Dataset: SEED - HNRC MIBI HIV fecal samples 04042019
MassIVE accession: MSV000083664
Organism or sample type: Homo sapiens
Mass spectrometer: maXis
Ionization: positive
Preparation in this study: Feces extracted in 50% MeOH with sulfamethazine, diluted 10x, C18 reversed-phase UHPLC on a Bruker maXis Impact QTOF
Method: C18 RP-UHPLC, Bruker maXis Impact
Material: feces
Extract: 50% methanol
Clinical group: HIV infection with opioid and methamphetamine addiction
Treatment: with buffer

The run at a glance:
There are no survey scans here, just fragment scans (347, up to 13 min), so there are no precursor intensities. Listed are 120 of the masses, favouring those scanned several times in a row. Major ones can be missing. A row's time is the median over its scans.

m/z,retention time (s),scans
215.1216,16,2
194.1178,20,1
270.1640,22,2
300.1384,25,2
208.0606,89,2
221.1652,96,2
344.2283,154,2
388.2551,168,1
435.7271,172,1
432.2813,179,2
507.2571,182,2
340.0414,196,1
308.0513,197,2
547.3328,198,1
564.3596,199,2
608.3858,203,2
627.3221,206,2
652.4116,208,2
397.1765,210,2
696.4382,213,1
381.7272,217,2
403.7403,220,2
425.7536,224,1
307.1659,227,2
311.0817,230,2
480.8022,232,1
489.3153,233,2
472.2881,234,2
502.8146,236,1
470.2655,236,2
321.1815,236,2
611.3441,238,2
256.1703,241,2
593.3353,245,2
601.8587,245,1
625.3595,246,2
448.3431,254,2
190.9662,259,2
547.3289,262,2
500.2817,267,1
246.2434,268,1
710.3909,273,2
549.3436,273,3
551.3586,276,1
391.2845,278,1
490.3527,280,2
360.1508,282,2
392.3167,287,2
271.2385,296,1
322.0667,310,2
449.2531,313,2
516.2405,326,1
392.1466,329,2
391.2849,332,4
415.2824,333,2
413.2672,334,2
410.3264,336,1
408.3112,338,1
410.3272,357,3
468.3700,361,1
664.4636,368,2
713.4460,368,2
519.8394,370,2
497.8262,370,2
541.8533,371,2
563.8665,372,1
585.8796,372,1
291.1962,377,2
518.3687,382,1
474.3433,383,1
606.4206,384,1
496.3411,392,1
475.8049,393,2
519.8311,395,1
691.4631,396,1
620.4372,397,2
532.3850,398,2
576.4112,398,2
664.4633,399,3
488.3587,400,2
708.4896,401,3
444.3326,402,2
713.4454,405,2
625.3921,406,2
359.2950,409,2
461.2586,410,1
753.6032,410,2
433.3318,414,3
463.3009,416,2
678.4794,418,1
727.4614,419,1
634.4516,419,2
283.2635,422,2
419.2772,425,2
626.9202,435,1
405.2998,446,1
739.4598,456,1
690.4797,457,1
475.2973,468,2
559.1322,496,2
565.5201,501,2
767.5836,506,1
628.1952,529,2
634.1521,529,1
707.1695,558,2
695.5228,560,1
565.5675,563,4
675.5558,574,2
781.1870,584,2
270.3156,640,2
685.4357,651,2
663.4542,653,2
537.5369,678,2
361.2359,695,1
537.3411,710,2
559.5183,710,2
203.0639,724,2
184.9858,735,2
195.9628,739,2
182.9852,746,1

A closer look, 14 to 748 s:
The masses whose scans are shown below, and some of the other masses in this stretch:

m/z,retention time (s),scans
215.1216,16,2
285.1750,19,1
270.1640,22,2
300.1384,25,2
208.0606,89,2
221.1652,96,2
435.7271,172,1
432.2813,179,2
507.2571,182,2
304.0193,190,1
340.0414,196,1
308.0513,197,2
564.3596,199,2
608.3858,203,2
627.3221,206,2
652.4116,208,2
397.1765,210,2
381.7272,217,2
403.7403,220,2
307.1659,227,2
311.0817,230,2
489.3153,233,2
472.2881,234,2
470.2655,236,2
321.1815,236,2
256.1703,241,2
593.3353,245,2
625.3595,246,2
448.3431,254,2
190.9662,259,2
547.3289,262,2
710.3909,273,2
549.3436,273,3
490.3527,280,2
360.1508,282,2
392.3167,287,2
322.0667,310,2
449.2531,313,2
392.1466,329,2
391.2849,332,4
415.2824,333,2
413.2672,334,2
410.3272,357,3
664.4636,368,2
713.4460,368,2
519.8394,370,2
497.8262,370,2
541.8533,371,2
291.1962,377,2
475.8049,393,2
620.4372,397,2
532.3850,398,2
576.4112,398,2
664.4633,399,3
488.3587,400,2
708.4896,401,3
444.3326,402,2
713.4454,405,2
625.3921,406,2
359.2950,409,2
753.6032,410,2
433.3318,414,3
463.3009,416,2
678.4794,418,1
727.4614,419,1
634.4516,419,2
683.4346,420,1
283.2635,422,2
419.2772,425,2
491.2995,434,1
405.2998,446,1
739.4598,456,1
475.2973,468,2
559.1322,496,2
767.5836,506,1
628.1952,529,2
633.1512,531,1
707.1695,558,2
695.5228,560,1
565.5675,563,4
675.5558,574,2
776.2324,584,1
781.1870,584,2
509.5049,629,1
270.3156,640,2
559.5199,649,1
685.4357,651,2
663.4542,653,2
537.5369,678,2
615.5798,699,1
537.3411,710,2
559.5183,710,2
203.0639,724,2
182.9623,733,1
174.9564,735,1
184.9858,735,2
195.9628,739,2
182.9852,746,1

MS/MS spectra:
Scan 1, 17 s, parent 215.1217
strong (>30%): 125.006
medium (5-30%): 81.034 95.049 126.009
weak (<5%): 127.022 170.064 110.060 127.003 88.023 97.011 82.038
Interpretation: Best ion formula, uncertain: C10H19N2OS+. The call may need more than this one scan. Much of the strong signal is not assigned to this ion.

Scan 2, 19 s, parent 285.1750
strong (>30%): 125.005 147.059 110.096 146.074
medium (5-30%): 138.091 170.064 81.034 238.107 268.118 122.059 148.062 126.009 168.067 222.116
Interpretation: Tentatively CN=C(NC)NCCSCc1ccc(CN(C)C)o1 (C13H24N4OS, [M+H]+). (p = 0.68).
Peak assignments:
- 81.034 C5H5O+
- 110.096 C7H12N+
- 122.059 C7H8NO+
- 125.005 C6H5OS+
- 138.091 C8H12NO+
- 146.074 C5H12N3S+
- 147.059 C5H11N2OS+
- 170.064 C8H12NOS+
Ranked candidates for C13H24N4OS [M+H]+:
- 0.68 CN=C(NC)NCCSCc1ccc(CN(C)C)o1
- 0.32 something else

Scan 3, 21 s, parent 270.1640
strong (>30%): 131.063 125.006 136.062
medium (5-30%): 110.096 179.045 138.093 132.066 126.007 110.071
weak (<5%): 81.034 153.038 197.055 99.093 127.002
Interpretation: Fragments with one fitting formula: 110.071 C5H8N3+.

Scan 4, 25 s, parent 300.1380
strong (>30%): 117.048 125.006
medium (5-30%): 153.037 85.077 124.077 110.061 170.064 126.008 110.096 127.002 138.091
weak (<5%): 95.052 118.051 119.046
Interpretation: Fragments with one fitting formula: 110.096 C7H12N+. Tentative formulas, best first: C13H22N3O3S+ 0.34.

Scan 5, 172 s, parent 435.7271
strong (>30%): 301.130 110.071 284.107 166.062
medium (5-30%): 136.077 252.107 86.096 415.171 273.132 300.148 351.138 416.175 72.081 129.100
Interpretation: Fragments with one fitting formula: 110.071 C5H8N3+, 86.096 C5H12N+, 72.081 C4H10N+. Possible markers: 110.071 (histidine immonium), 86.096 (leucine or isoleucine immonium).

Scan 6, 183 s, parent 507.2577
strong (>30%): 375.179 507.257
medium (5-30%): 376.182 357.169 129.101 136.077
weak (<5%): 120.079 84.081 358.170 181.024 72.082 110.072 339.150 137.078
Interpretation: Best ion formula, uncertain: C25H40NaO9+. (p = 0.64).
Peak assignments:
- 375.179 C19H28NaO6+
- 507.257 precursor

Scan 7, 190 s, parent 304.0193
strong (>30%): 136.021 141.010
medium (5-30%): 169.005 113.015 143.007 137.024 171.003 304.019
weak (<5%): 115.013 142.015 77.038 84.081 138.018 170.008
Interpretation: Best ion formula, uncertain: C15H11ClNO2S+. (p = 0.83).
Peak assignments:
- 113.015 C6H6Cl+
- 136.021 C7H6NS+
- 141.010 C7H6ClO+
- 169.005 C8H6ClO2+
- 304.019 precursor
Ranked candidates for C15H11ClNO2S [M]+:
- 0.14 O=C(O)C(c1ccccc1Cl)[n+]1ccc2sccc2c1
- 0.86 something else

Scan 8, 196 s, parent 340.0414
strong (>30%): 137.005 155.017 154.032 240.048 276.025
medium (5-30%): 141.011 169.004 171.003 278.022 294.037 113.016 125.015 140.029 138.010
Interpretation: Best ion formula, uncertain: C15H15ClNO4S+. (p = 0.65).
Peak assignments:
- 113.016 C6H6Cl+
- 125.015 C7H6Cl+
- 137.005 C7H5OS+
- 141.011 C7H6ClO+
- 154.032 C7H8NOS+
- 155.017 C7H7O2S+
- 171.003 C8H8ClS+
- 240.048 C14H10NOS+
- 276.025 C14H11ClNOS+ (loss of CH2O2 + H2O)
- 278.022 C13H9ClNO4+ (loss of C2H6S)

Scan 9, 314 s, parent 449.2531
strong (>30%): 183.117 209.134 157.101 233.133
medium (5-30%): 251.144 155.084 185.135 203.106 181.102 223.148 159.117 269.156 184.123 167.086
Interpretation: Tentatively CCC(C)(C)C(=O)OC1CC(C(=O)O)C=C2C=CC(C)C(CCC3CC(O)CC(=O)O3)C21 or a related isomer (C25H36O7, [M+H]+). (p = 0.51).
Peak assignments:
- 157.101 C12H13+
- 159.117 C12H15+
- 167.086 C13H11+
- 181.102 C14H13+
- 183.117 C14H15+
- 209.134 C16H17+
- 223.148 C17H19+
- 233.133 C18H17+
Ranked candidates for C25H36O7 [M+H]+:
- 0.26 CCC(C)(C)C(=O)OC1CC(C(=O)O)C=C2C=CC(C)C(CCC3CC(O)CC(=O)O3)C21
- 0.05 CCC(C)(C)C(=O)OC1(C(=O)O)CC=CC2=CCC(C)C(CCC3CC(O)CC(=O)O3)C21
- 0.69 something else

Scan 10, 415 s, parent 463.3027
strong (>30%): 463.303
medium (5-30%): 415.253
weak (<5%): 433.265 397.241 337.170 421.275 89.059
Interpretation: Best ion formula, uncertain: C25H44NaO6+. This scan alone may not settle the call.

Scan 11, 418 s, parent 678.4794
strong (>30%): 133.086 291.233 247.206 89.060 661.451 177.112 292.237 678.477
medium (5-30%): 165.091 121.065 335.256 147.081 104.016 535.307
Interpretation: Tentatively CCCCCCCCCc1ccc(OCCOCCOCCOCCOCCOCCOCCOCCOCCOCCO)cc1 or a related isomer (C35H64O11, [M+NH4]+). (p = 0.50).
Peak assignments:
- 89.060 C4H9O2+
- 121.065 C8H9O+
- 133.086 C6H13O3+
- 147.081 C10H11O+
- 165.091 C10H13O2+
- 177.112 C8H17O4+
- 247.206 C17H27O+
- 291.233 C19H31O2+
- 678.477 precursor
Ranked candidates for C35H64O11 [M+NH4]+:
- 0.27 CCCCCCCCCc1ccc(OCCOCCOCCOCCOCCOCCOCCOCCOCCOCCO)cc1
- 0.16 CCCCCCC(C)(C)c1ccc(OCCOCCOCCOCCOCCOCCOCCOCCOCCOCCO)cc1
- 0.04 CC(C)CC(C)CC(C)c1ccc(OCCOCCOCCOCCOCCOCCOCCOCCOCCOCCO)cc1
- 0.53 something else

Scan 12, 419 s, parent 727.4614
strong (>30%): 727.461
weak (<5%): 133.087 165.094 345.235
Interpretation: Best ion formula, uncertain: C37H68NaO12+. Another ion of the same compound would help confirm this.

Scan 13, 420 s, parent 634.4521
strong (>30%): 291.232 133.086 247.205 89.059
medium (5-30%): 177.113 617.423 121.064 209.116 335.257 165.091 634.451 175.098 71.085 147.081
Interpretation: Tentatively Nonoxynol-9, CCCCCCCCCc1ccc(OCCOCCOCCOCCOCCOCCOCCOCCOCCO)cc1 (C33H60O10, [M+NH4]+). (p = 0.53). Class: Phenol ethers.
Peak assignments:
- 71.085 C5H11+
- 89.059 C4H9O2+
- 121.064 C8H9O+
- 133.086 C6H13O3+
- 147.081 C10H11O+
- 165.091 C10H13O2+
- 175.098 C8H15O4+
- 177.113 C8H17O4+
- 247.205 C17H27O+
- 291.232 C19H31O2+
- 634.451 precursor
Ranked candidates for C33H60O10 [M+NH4]+:
- 0.53 Nonoxynol-9, CCCCCCCCCc1ccc(OCCOCCOCCOCCOCCOCCOCCOCCOCCO)cc1
- 0.07 CCC(C)CCC(CC)c1ccc(OCCOCCOCCOCCOCCOCCOCCOCCOCCO)cc1
- 0.06 CCC(C)CC(C)(CC)c1ccc(OCCOCCOCCOCCOCCOCCOCCOCCOCCO)cc1
- 0.05 CCCCCCC(C)(C)c1ccc(OCCOCCOCCOCCOCCOCCOCCOCCOCCO)cc1
- 0.29 something else

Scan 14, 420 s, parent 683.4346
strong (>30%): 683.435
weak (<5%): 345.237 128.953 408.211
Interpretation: Appears at about the same time as scan 11, and together they fit one molecule, C35H64O11, as [M+NH4]+ there and [M+Na]+ here. That would make the ion C35H64NaO11+.

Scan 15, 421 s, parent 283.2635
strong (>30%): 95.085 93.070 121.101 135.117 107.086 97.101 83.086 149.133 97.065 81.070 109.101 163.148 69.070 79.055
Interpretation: Ion C18H35O2+, likely [M+H]+ of C18H34O2; structure open. (p = 0.86). Class: Fatty Acyls.
Peak assignments:
- 69.070 C5H9+
- 79.055 C6H7+
- 81.070 C6H9+
- 83.086 C6H11+
- 93.070 C7H9+
- 95.085 C7H11+
- 97.065 C6H9O+
- 97.101 C7H13+
- 107.086 C8H11+
- 109.101 C8H13+
- 121.101 C9H13+
- 135.117 C10H15+
- 149.133 C11H17+

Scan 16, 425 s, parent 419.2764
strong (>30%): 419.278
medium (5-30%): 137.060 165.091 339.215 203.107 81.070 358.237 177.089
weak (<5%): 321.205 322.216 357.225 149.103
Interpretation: Best ion formula, uncertain: C23H40NaO5+. This scan alone may not settle the call. (p = 0.71).
Peak assignments:
- 81.070 C6H9+
- 137.060 C8H9O2+
- 165.091 C10H13O2+
- 177.089 C9H14NaO2+
- 203.107 C13H15O2+
- 339.215 C17H32NaO5+ (loss of C6H8)
- 419.278 precursor

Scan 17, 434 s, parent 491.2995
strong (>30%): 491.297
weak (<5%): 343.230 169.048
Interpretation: The ion is C26H44NaO7+. This scan alone may not settle the call.

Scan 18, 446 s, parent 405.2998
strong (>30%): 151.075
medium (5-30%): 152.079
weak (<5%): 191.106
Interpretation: Tentatively 11'-Carboxy-gamma-chromanol, Cc1c(O)cc2c(c1C)OC(C)(CCCC(C)CCCC(C)CCC(=O)O)CC2 or a related isomer (C25H40O4, [M+H]+). (p = 0.68).
Peak assignments:
- 151.075 C9H11O2+

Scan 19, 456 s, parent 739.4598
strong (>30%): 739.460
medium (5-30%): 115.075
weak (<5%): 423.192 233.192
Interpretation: Best ion formula, uncertain: C38H68NaO12+. Another ion of the same compound would help confirm this.

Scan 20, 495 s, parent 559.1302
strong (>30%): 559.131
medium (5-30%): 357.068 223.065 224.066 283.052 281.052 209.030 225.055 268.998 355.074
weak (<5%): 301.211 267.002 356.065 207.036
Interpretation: Reads as siloxane background ion. This scan alone may not settle the call. (p = 0.92)

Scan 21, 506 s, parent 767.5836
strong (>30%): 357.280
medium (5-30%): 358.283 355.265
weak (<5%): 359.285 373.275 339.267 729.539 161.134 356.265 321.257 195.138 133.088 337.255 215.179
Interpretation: Ion C48H79O7+, likely [M+H]+ of C48H78O7; structure open. (p = 0.89). Class: Steroids and steroid derivatives.
Peak assignments:
- 355.265 C24H35O2+
- 357.280 C24H37O2+
- 373.275 C24H37O3+
Ranked candidates for C48H78O7 [M+H]+:
- 0.12 CC(CCC(=O)OC1CCC2(C)C(C1)CC(O)C1C2CCC2(C)C(C(C)CCC(=O)O)CCC12)C1CCC2C3C(O)CC4CC(O)CCC4(C)C3CCC12C
- 0.08 CC(CCC(=O)OC1CCC2(C)C(CCC3C2CC(O)C2(C)C(C(C)CCC(=O)O)CCC32)C1)C1CCC2C3CCC4CC(O)CCC4(C)C3CC(O)C12C
- 0.03 CC(CCC(=O)O)C1CCC2C3C(O)CC4CC(OC(=O)CCC(C)C5CCC6C7CCC8CC(O)CCC8(C)C7CC(O)C56C)CCC4(C)C3CCC12C
- 0.03 CC(CCC(=O)OC1CCC2(C)C(C1)CC(O)C1C2CCC2(C)C(C(C)CCC(=O)O)CCC12)C1CCC2C3CC(O)C4CC(O)CCC4(C)C3CCC12C
- 0.03 CC(CCC(=O)OC1CC2CC(O)CCC2(C)C2CCC3(C)C(C(C)CCC(=O)O)CCC3C12)C1CCC2C3C(O)CC4CC(O)CCC4(C)C3CCC12C
- 0.71 something else

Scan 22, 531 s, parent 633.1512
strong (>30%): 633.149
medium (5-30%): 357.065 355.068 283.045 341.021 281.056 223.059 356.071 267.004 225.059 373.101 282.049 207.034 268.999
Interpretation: Reads as siloxane background ion. This scan alone may not settle the call. (p = 0.93)

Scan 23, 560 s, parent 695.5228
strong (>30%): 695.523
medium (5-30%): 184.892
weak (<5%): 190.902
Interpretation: Best ion formula, uncertain: C42H72NaO6+. This scan alone may not settle the call.

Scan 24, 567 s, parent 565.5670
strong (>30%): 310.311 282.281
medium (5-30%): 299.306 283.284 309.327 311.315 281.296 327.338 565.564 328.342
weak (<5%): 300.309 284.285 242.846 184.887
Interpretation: [M+H]+ of C36H72N2O2; probably N-[2-(hexadecanoylamino)ethyl]octadecanamide, CCCCCCCCCCCCCCCCCC(=O)NCCNC(=O)CCCCCCCCCCCCCCC or a near isomer. (p = 0.73). Class: Fatty Acyls.
Peak assignments:
- 281.296 C18H37N2+
- 299.306 C18H39N2O+
- 309.327 C20H41N2+
- 310.311 C20H40NO+
- 327.338 C20H43N2O+
- 565.564 precursor

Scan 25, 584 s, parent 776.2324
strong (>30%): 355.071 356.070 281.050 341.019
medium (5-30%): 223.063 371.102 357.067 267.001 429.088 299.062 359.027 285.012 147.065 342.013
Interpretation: Fragments with one fitting formula: 147.065 C6H11O4+.

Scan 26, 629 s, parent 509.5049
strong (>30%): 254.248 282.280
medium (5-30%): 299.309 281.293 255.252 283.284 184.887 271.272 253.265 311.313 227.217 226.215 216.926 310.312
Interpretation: Tentatively N-[2-(tetradecanoylamino)ethyl]hexadecanamide, CCCCCCCCCCCCCCCC(=O)NCCNC(=O)CCCCCCCCCCCCC or a related isomer (C32H64N2O2, [M+H]+). This scan alone may not settle the call. (p = 0.68).
Peak assignments:
- 253.265 C16H33N2+
- 254.248 C16H32NO+
- 282.280 C18H36NO+

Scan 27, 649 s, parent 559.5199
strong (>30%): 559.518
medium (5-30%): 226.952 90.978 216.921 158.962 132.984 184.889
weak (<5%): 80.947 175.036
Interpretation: Reads as inorganic or metal-containing ion. (p = 0.80)

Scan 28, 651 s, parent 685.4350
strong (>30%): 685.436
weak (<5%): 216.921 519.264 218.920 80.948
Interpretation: The ion is C42H63NaO4P+. Another ion of the same compound would help confirm this.

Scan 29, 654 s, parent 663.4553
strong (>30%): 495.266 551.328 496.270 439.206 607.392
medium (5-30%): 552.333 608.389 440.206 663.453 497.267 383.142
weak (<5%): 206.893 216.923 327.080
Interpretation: Tris(2,4-di-tert-butylphenyl)phosphate, C42H63O4P, [M+H]+, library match (level 2). SMILES CC(C)(C)c1ccc(OP(=O)(Oc2ccc(C(C)(C)C)cc2C(C)(C)C)Oc2ccc(C(C)(C)C)cc2C(C)(C)C)c(C(C)(C)C)c1. Compound class: Organic acids and derivatives > Organic phosphoric acids and derivatives.
Peak assignments:
- 383.142 C22H24O4P+
- 495.266 C30H40O4P+
- 551.328 C34H48O4P+
- 607.392 C38H56O4P+ (loss of C4H8)
- 663.453 precursor

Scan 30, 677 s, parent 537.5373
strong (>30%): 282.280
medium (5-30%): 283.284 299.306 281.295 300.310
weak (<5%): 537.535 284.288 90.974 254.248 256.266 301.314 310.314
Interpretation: Tentatively N-[2-(hexadecanoylamino)ethyl]hexadecanamide, CCCCCCCCCCCCCCCC(=O)NCCNC(=O)CCCCCCCCCCCCCCC or a related isomer (C34H68N2O2, [M+H]+). (p = 0.68). Class: Fatty Acyls.
Peak assignments:
- 281.295 C18H37N2+
- 282.280 C18H36NO+
- 299.306 C18H39N2O+
- 537.535 precursor

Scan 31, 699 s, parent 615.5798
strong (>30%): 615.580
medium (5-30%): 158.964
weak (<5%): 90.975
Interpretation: Reads as inorganic or metal-containing ion. This scan alone may not settle the call. (p = 0.78)

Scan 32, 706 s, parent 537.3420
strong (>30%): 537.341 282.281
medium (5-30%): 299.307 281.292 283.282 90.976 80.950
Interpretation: Best ion formula, uncertain: C30H49O8+. This scan alone may not settle the call. Much of the strong signal is not assigned to this ion.

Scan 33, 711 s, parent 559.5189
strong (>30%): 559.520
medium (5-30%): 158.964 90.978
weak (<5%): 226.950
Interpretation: Reads as inorganic or metal-containing ion. This scan alone may not settle the call. (p = 0.78)

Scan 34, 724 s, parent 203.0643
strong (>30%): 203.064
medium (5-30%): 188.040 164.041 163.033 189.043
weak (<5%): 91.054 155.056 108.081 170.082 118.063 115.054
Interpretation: Ion C11H11N2S+, likely [M+H]+ of C11H10N2S; structure open. (p = 0.77). Class: Benzimidazoles. This scan alone may not settle the call.
Peak assignments:
- 91.054 C7H7+
- 115.054 C9H7+ (loss of C2H4N2S)
- 163.033 C8H7N2S+ (loss of C3H4)
- 164.041 C8H8N2S+•
- 188.040 C10H8N2S+•
- 203.064 precursor
Ranked candidates:
- 0.25 1,6-dimethyl-[1,3]thiazolo[3,2-a]benzimidazole, Cc1ccc2c(c1)nc1scc(C)n12 as [M+H]+
- 0.14 1,4-dimethyl-[1,3]thiazolo[3,2-a]benzimidazol-4-ium, Cc1csc2n1c1ccccc1[n+]2C as [M]+
- 0.09 Cc1ccc2nc3scc(C)n3c2c1 as [M+H]+ (in silico)
- 0.52 something else

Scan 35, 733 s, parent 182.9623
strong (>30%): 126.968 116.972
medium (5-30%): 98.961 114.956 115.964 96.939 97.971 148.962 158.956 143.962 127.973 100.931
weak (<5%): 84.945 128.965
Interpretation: Reads as inorganic or metal-containing ion. (p = 0.80)

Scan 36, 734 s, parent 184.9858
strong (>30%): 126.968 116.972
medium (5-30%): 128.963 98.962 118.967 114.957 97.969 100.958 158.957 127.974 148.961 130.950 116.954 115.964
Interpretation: Reads as inorganic or metal-containing ion. (p = 0.80)

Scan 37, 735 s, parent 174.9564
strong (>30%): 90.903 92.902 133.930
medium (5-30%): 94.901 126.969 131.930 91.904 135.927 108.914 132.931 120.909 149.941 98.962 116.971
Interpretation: Reads as inorganic or metal-containing ion. (p = 0.80)

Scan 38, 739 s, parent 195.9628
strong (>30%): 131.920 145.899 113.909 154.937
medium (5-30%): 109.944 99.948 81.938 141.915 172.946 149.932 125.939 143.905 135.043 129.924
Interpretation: Reads as inorganic or metal-containing ion. (p = 0.80)

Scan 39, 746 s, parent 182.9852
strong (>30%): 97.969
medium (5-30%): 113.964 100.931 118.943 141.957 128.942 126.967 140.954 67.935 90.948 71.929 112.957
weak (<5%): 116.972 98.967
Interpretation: Reads as inorganic or metal-containing ion. (p = 0.80)

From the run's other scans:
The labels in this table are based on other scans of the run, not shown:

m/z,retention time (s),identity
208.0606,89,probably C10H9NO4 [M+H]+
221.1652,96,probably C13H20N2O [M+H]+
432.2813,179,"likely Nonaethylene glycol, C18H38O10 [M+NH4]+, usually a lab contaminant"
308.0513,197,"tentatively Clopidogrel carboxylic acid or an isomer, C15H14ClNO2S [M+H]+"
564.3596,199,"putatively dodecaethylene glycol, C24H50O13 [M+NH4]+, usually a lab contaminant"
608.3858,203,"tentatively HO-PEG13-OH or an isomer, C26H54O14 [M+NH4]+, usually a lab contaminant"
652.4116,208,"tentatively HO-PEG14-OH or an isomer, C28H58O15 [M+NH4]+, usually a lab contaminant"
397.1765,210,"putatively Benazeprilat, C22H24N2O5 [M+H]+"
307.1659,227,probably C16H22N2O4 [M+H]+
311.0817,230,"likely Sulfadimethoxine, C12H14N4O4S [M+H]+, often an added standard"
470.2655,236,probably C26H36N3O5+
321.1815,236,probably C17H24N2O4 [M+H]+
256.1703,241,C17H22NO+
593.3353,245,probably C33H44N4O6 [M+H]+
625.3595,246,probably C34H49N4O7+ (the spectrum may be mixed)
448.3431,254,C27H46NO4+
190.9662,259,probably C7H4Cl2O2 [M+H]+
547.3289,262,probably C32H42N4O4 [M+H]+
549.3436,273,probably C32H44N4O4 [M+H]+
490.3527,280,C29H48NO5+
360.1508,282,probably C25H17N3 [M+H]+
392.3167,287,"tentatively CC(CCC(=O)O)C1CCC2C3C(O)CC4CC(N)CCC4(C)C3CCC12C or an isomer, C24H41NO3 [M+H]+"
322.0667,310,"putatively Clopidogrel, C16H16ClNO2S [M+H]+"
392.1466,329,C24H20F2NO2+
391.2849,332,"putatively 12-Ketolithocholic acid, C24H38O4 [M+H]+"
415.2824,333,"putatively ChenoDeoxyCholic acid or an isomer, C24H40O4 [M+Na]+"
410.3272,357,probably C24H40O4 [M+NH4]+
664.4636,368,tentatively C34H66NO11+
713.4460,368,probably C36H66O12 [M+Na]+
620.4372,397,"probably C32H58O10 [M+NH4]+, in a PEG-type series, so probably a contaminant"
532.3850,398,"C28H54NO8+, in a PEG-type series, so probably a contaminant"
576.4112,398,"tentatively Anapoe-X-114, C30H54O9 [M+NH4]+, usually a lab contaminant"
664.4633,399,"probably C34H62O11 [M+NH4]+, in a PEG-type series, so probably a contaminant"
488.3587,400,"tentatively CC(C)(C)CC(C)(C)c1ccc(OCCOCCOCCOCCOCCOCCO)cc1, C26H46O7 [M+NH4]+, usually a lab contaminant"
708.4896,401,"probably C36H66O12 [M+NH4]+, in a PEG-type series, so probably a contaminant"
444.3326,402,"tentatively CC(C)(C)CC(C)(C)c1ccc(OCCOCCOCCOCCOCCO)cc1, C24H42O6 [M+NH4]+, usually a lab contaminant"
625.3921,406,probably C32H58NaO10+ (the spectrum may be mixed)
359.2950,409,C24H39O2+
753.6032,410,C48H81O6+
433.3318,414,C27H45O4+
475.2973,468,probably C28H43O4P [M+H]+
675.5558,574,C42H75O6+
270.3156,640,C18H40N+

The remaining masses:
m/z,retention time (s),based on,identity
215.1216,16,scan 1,tentatively C10H19N2OS+ (the spectrum may be mixed)
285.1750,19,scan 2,"tentatively CN=C(NC)NCCSCc1ccc(CN(C)C)o1, C13H24N4OS [M+H]+"
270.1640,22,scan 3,unknown
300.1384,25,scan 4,unknown
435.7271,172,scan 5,unknown
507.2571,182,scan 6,tentatively C25H40NaO9+
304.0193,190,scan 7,tentatively C15H11ClNO2S+
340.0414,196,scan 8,tentatively C15H15ClNO4S+
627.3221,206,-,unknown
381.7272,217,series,"probably an ethoxylated polymer, in a series 44.026 Da apart in neutral mass"
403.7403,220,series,"probably an ethoxylated polymer, in a series 44.026 Da apart in neutral mass"
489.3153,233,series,"probably an ethoxylated polymer, in a series 44.026 Da apart in neutral mass"
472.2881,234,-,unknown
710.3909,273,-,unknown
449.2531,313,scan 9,"tentatively CCC(C)(C)C(=O)OC1CC(C(=O)O)C=C2C=CC(C)C(CCC3CC(O)CC(=O)O3)C21 or an isomer, C25H36O7 [M+H]+"
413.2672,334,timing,probably [M+Na]+ of the molecule that gives 391.2849 (putatively 12-Ketolithocholic acid)
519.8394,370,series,"probably an ethoxylated polymer, in a series 44.026 Da apart in neutral mass"
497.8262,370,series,"probably an ethoxylated polymer, in a series 44.026 Da apart in neutral mass"
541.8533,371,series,"probably an ethoxylated polymer, in a series 44.026 Da apart in neutral mass"
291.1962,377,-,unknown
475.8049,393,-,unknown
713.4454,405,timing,"probably [M+Na]+ of the molecule that gives 708.4896 (C36H66O12), in a PEG-type series, so probably a contaminant"
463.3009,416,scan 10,tentatively C25H44NaO6+
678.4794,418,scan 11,"tentatively CCCCCCCCCc1ccc(OCCOCCOCCOCCOCCOCCOCCOCCOCCOCCO)cc1 or an isomer, C35H64O11 [M+NH4]+, usually a lab contaminant"
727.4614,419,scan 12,tentatively C37H68NaO12+
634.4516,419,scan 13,"tentatively Nonoxynol-9, C33H60O10 [M+NH4]+, usually a lab contaminant"
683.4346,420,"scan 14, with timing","probably [M+Na]+ of the molecule that gives 678.4794 (C35H64O11), usually a lab contaminant"
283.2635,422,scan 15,probably C18H34O2 [M+H]+
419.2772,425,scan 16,tentatively C23H40NaO5+
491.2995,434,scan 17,probably C26H44NaO7+
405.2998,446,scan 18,"tentatively 11'-Carboxy-gamma-chromanol or an isomer, C25H40O4 [M+H]+"
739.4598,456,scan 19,tentatively C38H68NaO12+
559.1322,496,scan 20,probably a siloxane background ion
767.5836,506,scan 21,probably C48H78O7 [M+H]+
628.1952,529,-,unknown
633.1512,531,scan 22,probably a siloxane background ion
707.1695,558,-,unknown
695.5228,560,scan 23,tentatively C42H72NaO6+
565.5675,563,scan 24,"likely N-[2-(hexadecanoylamino)ethyl]octadecanamide or an isomer, C36H72N2O2 [M+H]+, usually a lab contaminant"
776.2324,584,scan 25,unknown
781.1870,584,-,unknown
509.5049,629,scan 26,"tentatively N-[2-(tetradecanoylamino)ethyl]hexadecanamide or an isomer, C32H64N2O2 [M+H]+, usually a lab contaminant"
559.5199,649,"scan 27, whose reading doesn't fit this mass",unknown
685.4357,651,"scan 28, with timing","probably [M+Na]+ of the molecule that gives 663.4542 (putatively Tris(2,4-di-tert-butylphenyl)phosphate), usually a lab contaminant"
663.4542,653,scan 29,"putatively Tris(2,4-di-tert-butylphenyl)phosphate, C42H63O4P [M+H]+, usually a lab contaminant"
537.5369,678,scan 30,"tentatively N-[2-(hexadecanoylamino)ethyl]hexadecanamide or an isomer, C34H68N2O2 [M+H]+, usually a lab contaminant"
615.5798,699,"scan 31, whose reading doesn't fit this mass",unknown
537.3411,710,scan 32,tentatively C30H49O8+ (the spectrum may be mixed)
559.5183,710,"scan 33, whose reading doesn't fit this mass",unknown
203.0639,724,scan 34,probably C11H10N2S [M+H]+
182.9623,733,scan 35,probably an inorganic or metal-containing ion
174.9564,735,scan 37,probably an inorganic or metal-containing ion
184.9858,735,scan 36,probably an inorganic or metal-containing ion
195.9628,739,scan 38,probably an inorganic or metal-containing ion
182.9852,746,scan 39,probably an inorganic or metal-containing ion

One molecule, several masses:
- At 332 s, 2 masses probably come from one molecule, putatively 12-Ketolithocholic acid (C24H38O4): 391.2849 [M+H]+ and 413.2672 [M+Na]+.
- At 401 s, 2 masses probably come from one molecule, C36H66O12, in a PEG-type series, so probably a contaminant: 708.4896 [M+NH4]+ and 713.4454 [M+Na]+.
- At 418 s, 2 masses probably come from one molecule, tentatively CCCCCCCCCc1ccc(OCCOCCOCCOCCOCCOCCOCCOCCOCCOCCO)cc1 or an isomer (C35H64O11), usually a lab contaminant: 678.4794 [M+NH4]+ and 683.4346 [M+Na]+.
- At 653 s, 2 masses probably come from one molecule, putatively Tris(2,4-di-tert-butylphenyl)phosphate (C42H63O4P), usually a lab contaminant: 663.4542 [M+H]+ and 685.4357 [M+Na]+.